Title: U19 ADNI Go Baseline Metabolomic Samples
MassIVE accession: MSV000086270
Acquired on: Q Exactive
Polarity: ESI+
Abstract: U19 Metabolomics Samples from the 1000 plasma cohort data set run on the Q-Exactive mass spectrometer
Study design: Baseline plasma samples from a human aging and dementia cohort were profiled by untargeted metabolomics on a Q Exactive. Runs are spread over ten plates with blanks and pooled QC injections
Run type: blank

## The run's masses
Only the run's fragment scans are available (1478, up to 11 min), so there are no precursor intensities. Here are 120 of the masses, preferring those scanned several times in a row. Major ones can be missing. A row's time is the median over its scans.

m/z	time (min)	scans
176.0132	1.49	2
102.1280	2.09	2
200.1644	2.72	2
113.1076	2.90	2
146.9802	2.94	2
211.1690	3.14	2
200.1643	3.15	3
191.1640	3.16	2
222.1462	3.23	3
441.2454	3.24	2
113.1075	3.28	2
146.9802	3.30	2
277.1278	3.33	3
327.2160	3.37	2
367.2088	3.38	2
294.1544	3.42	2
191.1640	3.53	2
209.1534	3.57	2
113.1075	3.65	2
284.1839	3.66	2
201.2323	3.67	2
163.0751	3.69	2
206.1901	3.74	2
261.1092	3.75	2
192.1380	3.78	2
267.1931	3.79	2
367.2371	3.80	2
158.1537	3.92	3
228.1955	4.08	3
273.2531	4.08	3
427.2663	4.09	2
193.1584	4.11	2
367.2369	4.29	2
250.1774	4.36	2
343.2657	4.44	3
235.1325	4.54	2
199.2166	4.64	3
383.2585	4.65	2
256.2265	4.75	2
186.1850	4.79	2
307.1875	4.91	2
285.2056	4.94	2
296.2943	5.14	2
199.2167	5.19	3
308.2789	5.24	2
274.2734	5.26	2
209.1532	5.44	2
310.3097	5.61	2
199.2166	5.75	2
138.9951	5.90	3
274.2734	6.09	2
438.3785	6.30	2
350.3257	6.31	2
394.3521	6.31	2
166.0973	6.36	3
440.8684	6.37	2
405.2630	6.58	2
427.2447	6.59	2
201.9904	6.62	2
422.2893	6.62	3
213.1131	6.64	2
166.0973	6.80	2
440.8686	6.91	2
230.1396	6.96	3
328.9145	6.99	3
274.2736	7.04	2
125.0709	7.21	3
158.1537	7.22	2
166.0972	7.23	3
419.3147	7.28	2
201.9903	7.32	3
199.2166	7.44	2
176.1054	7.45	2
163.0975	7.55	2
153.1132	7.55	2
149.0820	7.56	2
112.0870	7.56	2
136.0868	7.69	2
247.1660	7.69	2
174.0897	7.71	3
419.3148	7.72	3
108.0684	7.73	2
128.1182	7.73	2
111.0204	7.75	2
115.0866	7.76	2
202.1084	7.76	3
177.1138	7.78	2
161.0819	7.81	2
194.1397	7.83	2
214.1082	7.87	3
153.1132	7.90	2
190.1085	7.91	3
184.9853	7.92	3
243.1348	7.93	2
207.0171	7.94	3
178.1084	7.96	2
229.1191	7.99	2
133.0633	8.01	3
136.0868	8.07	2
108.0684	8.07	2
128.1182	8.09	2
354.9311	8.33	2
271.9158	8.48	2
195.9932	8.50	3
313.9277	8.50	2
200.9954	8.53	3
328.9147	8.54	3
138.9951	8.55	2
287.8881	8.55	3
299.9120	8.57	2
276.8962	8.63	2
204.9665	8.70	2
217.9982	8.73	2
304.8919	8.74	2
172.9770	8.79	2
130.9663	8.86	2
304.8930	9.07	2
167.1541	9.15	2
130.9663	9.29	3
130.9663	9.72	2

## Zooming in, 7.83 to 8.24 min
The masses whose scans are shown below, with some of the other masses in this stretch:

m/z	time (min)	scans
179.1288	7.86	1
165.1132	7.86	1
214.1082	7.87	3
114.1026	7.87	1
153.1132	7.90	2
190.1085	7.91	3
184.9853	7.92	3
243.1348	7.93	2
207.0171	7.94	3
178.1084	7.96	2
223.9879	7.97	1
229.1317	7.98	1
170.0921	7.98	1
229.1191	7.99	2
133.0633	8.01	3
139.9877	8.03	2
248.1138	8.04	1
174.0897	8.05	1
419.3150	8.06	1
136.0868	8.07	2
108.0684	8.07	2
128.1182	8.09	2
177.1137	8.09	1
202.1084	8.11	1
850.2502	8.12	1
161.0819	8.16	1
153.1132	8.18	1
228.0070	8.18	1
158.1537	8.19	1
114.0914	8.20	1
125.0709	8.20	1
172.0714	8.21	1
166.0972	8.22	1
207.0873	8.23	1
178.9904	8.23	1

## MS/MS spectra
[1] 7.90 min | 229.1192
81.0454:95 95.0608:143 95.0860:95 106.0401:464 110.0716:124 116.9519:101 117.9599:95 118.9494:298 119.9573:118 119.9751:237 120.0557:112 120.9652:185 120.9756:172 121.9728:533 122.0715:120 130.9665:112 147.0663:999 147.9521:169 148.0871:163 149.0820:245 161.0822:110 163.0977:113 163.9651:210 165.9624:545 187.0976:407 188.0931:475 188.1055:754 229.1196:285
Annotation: Ion formula probably C11H13N6+. This spectrum alone may not be enough to confirm it.
Annotated peaks: 81.0454 = C4H5N2+ | 95.0608 = C5H7N2+ | 95.0860 = C7H11+ | 106.0401 = C5H4N3+ | 110.0716 = C5H8N3+ | 120.0557 = C6H6N3+ | 122.0715 = C6H8N3+ | 147.0663 = C7H7N4+ (loss of C4H6N2) | 148.0871 = C8H10N3+ (loss of C3H3N3) | 149.0820 = C7H9N4+ (loss of C4H4N2) | 161.0822 = C8H9N4+ (loss of C3H4N2) | 163.0977 = C8H11N4+ (loss of C3H2N2) | 187.0976 = C10H11N4+ (loss of CH2N2) | 188.0931 = C9H10N5+ (loss of C2H3N) | 188.1055 = C10H12N4+• | 229.1196 = C11H13N6+ precursor

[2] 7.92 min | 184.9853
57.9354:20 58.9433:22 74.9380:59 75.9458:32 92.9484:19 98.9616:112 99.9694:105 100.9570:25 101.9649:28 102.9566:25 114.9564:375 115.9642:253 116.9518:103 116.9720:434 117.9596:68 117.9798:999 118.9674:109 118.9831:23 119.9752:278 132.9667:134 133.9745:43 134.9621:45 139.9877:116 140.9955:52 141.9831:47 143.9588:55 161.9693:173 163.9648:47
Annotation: Reads as inorganic or metal-containing ion.

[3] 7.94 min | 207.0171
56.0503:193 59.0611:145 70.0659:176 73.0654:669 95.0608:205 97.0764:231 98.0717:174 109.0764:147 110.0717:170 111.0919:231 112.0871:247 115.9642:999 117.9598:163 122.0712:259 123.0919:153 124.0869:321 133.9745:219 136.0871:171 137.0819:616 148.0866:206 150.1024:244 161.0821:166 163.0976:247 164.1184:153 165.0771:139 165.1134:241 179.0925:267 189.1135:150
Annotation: By mass alone: 95.0608 C5H7N2+.

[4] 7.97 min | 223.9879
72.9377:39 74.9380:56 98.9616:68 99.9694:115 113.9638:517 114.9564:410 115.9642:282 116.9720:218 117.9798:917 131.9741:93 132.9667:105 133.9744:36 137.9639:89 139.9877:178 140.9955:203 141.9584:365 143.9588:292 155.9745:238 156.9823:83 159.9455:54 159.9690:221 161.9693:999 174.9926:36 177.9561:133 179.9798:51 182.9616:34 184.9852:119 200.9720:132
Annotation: Reads as inorganic or metal-containing ion.

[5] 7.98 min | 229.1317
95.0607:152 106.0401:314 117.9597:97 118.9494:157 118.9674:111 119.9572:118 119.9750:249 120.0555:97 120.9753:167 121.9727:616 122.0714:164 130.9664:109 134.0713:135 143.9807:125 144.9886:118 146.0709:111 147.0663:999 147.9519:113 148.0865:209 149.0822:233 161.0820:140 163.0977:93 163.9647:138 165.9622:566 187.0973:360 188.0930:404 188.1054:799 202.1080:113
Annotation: By mass alone: 163.0977 C8H11N4+, 161.0820 C8H9N4+, 95.0607 C5H7N2+.

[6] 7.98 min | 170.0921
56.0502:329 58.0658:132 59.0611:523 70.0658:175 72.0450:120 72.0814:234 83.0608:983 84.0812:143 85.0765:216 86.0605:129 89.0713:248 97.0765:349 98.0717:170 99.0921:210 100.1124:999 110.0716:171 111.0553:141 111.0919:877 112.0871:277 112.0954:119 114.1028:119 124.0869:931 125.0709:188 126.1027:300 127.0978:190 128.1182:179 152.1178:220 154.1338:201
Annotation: C7H12N3O2+; most likely C7H11N3O2 as [M+H]+. No structure assigned.
Candidates, with the chance of each: 1-Methyl-L-histidine, Cn1cnc(CC(N)C(=O)O)c1 as [M+H]+ 0.06 | 3-methylhistidine, C[n+]1c[nH]cc1CC(N)C(=O)O as [M+H]+ 0.06 | 2-(1H-imidazol-5-ylmethylamino)propanoic acid, CC(NCc1cnc[nH]1)C(=O)O as [M+H]+ 0.04 | other 0.84
Annotated peaks: 56.0502 = C3H6N+ | 58.0658 = C3H8N+ | 59.0611 = C2H7N2+ | 70.0658 = C4H8N+ | 72.0450 = C3H6NO+ (loss of C4H6N2O) | 72.0814 = C4H10N+ (loss of C3H2N2O2) | 83.0608 = C4H7N2+ (loss of C3H5NO2) | 84.0812 = C5H10N+ (loss of C2H2N2O2) | 85.0765 = C4H9N2+ (loss of C3H3NO2) | 86.0605 = C4H8NO+ (loss of C3H4N2O) | 89.0713 = C3H9N2O+ (loss of C4H3NO) | 97.0765 = C5H9N2+ (loss of C2H3NO2) | 98.0717 = C4H8N3+ (loss of C3H4O2) | 99.0921 = C5H11N2+ (loss of C2HNO2) | 110.0716 = C5H8N3+ (loss of C2H4O2) | 111.0553 = C5H7N2O+ (loss of C2H5NO) | 111.0919 = C6H11N2+ (loss of CHNO2) | 112.0871 = C5H10N3+ (loss of C2H2O2) | 114.1028 = C5H12N3+ (loss of C2O2) | 124.0869 = C6H10N3+ (loss of CH2O2) | 125.0709 = C6H9N2O+ (loss of CH3NO) | 126.1027 = C6H12N3+ (loss of CO2)

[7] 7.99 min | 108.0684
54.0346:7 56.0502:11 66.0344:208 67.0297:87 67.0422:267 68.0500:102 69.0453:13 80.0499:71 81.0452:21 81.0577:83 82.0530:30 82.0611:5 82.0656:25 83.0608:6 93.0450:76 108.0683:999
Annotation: Precursor loses HCN to 81.0577. By mass alone: 93.0450 C5H5N2+, 81.0452 C4H5N2+, 80.0499 C5H6N+, 68.0500 C4H6N+, 67.0297 C3H3N2+, 66.0344 C4H4N+.

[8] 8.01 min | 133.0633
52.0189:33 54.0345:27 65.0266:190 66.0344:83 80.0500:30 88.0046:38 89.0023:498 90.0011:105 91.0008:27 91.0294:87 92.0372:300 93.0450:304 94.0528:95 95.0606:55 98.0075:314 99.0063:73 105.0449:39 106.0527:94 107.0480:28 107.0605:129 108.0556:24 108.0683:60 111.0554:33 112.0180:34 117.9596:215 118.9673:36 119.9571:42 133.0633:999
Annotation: Precursor loses HCN to 106.0527. By mass alone: 105.0449 C6H5N2+, 93.0450 C5H5N2+, 91.0294 C5H3N2+, 80.0500 C5H6N+, 66.0344 C4H4N+.

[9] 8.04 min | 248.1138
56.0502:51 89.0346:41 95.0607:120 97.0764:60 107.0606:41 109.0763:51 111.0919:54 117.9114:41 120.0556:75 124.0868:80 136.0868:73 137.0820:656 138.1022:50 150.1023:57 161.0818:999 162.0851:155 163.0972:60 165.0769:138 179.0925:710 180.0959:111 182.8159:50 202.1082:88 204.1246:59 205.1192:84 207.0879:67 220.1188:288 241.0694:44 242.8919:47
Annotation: Ion formula probably C11H14N5O2+.
Annotated peaks: 56.0502 = C3H6N+ | 89.0346 = C2H5N2O2+ | 95.0607 = C5H7N2+ | 97.0764 = C5H9N2+ | 107.0606 = C6H7N2+ | 109.0763 = C6H9N2+ | 111.0919 = C6H11N2+ | 120.0556 = C6H6N3+ | 124.0868 = C6H10N3+ | 136.0868 = C7H10N3+ | 137.0820 = C6H9N4+ | 138.1022 = C7H12N3+ | 150.1023 = C8H12N3+ (loss of C3H2N2O2) | 161.0818 = C8H9N4+ (loss of C3H5NO2) | 163.0972 = C8H11N4+ (loss of C3H3NO2) | 165.0769 = C7H9N4O+ (loss of C4H5NO) | 179.0925 = C8H11N4O+ (loss of C3H3NO) | 202.1082 = C10H12N5+ (loss of CH2O2) | 204.1246 = C10H14N5+ (loss of CO2) | 207.0879 = C9H11N4O2+ (loss of C2H3N) | 220.1188 = C10H14N5O+ (loss of CO)

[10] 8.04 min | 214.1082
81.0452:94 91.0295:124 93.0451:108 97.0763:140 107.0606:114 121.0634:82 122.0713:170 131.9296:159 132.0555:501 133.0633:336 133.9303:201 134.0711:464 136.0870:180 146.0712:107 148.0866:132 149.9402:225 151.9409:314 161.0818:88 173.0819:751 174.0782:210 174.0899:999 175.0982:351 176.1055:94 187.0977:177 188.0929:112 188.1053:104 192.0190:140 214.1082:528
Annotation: The ion is C11H12N5+. A better scan would help confirm this.
Annotated peaks: 81.0452 = C4H5N2+ | 91.0295 = C5H3N2+ | 93.0451 = C5H5N2+ | 97.0763 = C5H9N2+ | 107.0606 = C6H7N2+ | 122.0713 = C6H8N3+ (loss of C5H4N2) | 132.0555 = C7H6N3+ (loss of C4H6N2) | 133.0633 = C7H7N3+• | 134.0711 = C7H8N3+ (loss of C4H4N2) | 136.0870 = C7H10N3+ (loss of C4H2N2) | 146.0712 = C8H8N3+ (loss of C3H4N2) | 148.0866 = C8H10N3+ (loss of C3H2N2) | 161.0818 = C8H9N4+ (loss of C3H3N) | 173.0819 = C9H9N4+ (loss of C2H3N) | 174.0782 = C8H8N5+ (loss of C3H4) | 174.0899 = C9H10N4+• | 175.0982 = C9H11N4+ (loss of C2HN) | 187.0977 = C10H11N4+ (loss of HCN) | 188.0929 = C9H10N5+ (loss of C2H2) | 188.1053 = C10H12N4+• | 214.1082 = C11H12N5+ precursor

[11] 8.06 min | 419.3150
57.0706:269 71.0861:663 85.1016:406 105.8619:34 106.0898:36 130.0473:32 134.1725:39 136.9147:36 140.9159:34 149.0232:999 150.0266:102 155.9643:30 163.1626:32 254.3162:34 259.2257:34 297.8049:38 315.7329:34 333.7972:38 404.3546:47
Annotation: Formula candidates: C26H43O4+ 0.81. Top candidate: [M+H]+ of C26H42O4. If C26H43O4+: fragment formulas: 149.0232 C8H5O3+, 85.1016 C6H13+, 71.0861 C5H11+, 57.0706 C4H9+. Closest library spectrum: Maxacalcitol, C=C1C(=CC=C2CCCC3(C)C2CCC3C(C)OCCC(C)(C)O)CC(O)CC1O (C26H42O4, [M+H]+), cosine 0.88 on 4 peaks; too weak to name it.

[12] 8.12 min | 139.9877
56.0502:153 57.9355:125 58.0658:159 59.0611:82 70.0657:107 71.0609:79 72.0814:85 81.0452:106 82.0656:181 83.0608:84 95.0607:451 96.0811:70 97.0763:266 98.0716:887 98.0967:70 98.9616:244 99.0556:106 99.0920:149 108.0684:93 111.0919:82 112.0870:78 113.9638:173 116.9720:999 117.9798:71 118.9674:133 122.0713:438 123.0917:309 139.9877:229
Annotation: Reads as inorganic or metal-containing ion. A better scan would help confirm this.

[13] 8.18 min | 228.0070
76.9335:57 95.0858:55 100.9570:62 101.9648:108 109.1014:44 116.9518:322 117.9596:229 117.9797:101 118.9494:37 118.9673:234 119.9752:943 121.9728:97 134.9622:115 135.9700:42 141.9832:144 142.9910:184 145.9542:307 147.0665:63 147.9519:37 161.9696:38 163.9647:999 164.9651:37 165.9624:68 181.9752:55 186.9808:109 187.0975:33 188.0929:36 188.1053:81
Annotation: Reads as inorganic or metal-containing ion.

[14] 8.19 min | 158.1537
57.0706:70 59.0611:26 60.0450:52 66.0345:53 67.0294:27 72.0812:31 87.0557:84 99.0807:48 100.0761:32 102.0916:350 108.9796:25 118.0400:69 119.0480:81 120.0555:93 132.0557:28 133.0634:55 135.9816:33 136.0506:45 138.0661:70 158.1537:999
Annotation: C9H20NO+; most likely C9H19NO as [M+H]+. No structure assigned.

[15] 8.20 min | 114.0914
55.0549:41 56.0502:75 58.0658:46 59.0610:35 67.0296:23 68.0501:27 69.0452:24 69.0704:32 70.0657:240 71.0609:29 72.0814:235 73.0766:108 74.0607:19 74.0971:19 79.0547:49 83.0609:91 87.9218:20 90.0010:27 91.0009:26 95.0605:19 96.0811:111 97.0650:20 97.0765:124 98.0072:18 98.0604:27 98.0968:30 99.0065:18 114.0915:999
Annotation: C6H12NO+; most likely C6H11NO as [M+H]+. No structure assigned.
Candidates for C6H11NO [M+H]+, with the chance of each: Caprolactam, OC1=NCCCCC1 0.32 | 3-iminohexan-2-one, CCCC(=N)C(C)=O 0.04 | other 0.64
Annotated peaks: 55.0549 = C4H7+ (loss of C2H5NO) | 56.0502 = C3H6N+ (loss of C3H6O) | 58.0658 = C3H8N+ (loss of C3H4O) | 68.0501 = C4H6N+ (loss of C2H6O) | 69.0704 = C5H9+ (loss of CH3NO) | 70.0657 = C4H8N+ (loss of C2H4O) | 72.0814 = C4H10N+ (loss of C2H2O) | 74.0607 = C3H8NO+ (loss of C3H4) | 79.0547 = C6H7+ (loss of H2O + NH3) | 96.0811 = C6H10N+ (loss of H2O) | 97.0650 = C6H9O+ (loss of NH3) | 98.0604 = C5H8NO+ (loss of CH4) | 114.0915 = C6H12NO+ precursor

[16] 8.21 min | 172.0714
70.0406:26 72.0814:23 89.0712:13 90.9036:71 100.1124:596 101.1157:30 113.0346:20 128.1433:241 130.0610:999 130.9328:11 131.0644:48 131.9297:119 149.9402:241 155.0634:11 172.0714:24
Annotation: C6H10N3O3+; most likely C6H9N3O3 as [M+H]+. No structure assigned. Some main peaks are unassigned, so the spectrum may be mixed.

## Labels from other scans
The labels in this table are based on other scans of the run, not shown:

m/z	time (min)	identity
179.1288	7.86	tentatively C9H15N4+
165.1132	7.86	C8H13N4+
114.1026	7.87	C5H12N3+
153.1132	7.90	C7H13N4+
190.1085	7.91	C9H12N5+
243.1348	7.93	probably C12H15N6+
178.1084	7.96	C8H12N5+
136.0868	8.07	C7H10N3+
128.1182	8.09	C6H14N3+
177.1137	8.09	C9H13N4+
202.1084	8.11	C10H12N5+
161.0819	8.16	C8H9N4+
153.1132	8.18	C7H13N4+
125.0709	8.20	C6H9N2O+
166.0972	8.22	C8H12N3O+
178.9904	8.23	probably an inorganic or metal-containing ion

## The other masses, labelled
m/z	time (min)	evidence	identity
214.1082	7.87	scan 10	probably C11H12N5+
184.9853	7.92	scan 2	probably an inorganic or metal-containing ion
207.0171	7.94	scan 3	unlabelled
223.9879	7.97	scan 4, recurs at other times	probably an inorganic or metal-containing ion (perhaps background, or a peak's tail)
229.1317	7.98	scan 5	unlabelled
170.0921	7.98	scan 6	probably C7H11N3O2 [M+H]+
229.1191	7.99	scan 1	tentatively C11H13N6+
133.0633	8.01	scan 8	unlabelled
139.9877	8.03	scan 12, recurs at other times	probably an inorganic or metal-containing ion (perhaps background, or a peak's tail)
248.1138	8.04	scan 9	tentatively C11H14N5O2+
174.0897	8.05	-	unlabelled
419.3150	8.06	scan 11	unlabelled
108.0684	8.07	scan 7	unlabelled
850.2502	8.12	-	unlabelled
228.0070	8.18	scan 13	probably an inorganic or metal-containing ion
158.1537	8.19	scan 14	probably C9H19NO [M+H]+
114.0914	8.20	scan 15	probably C6H11NO [M+H]+
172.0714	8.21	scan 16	probably C6H9N3O3 [M+H]+ (the spectrum may be mixed)
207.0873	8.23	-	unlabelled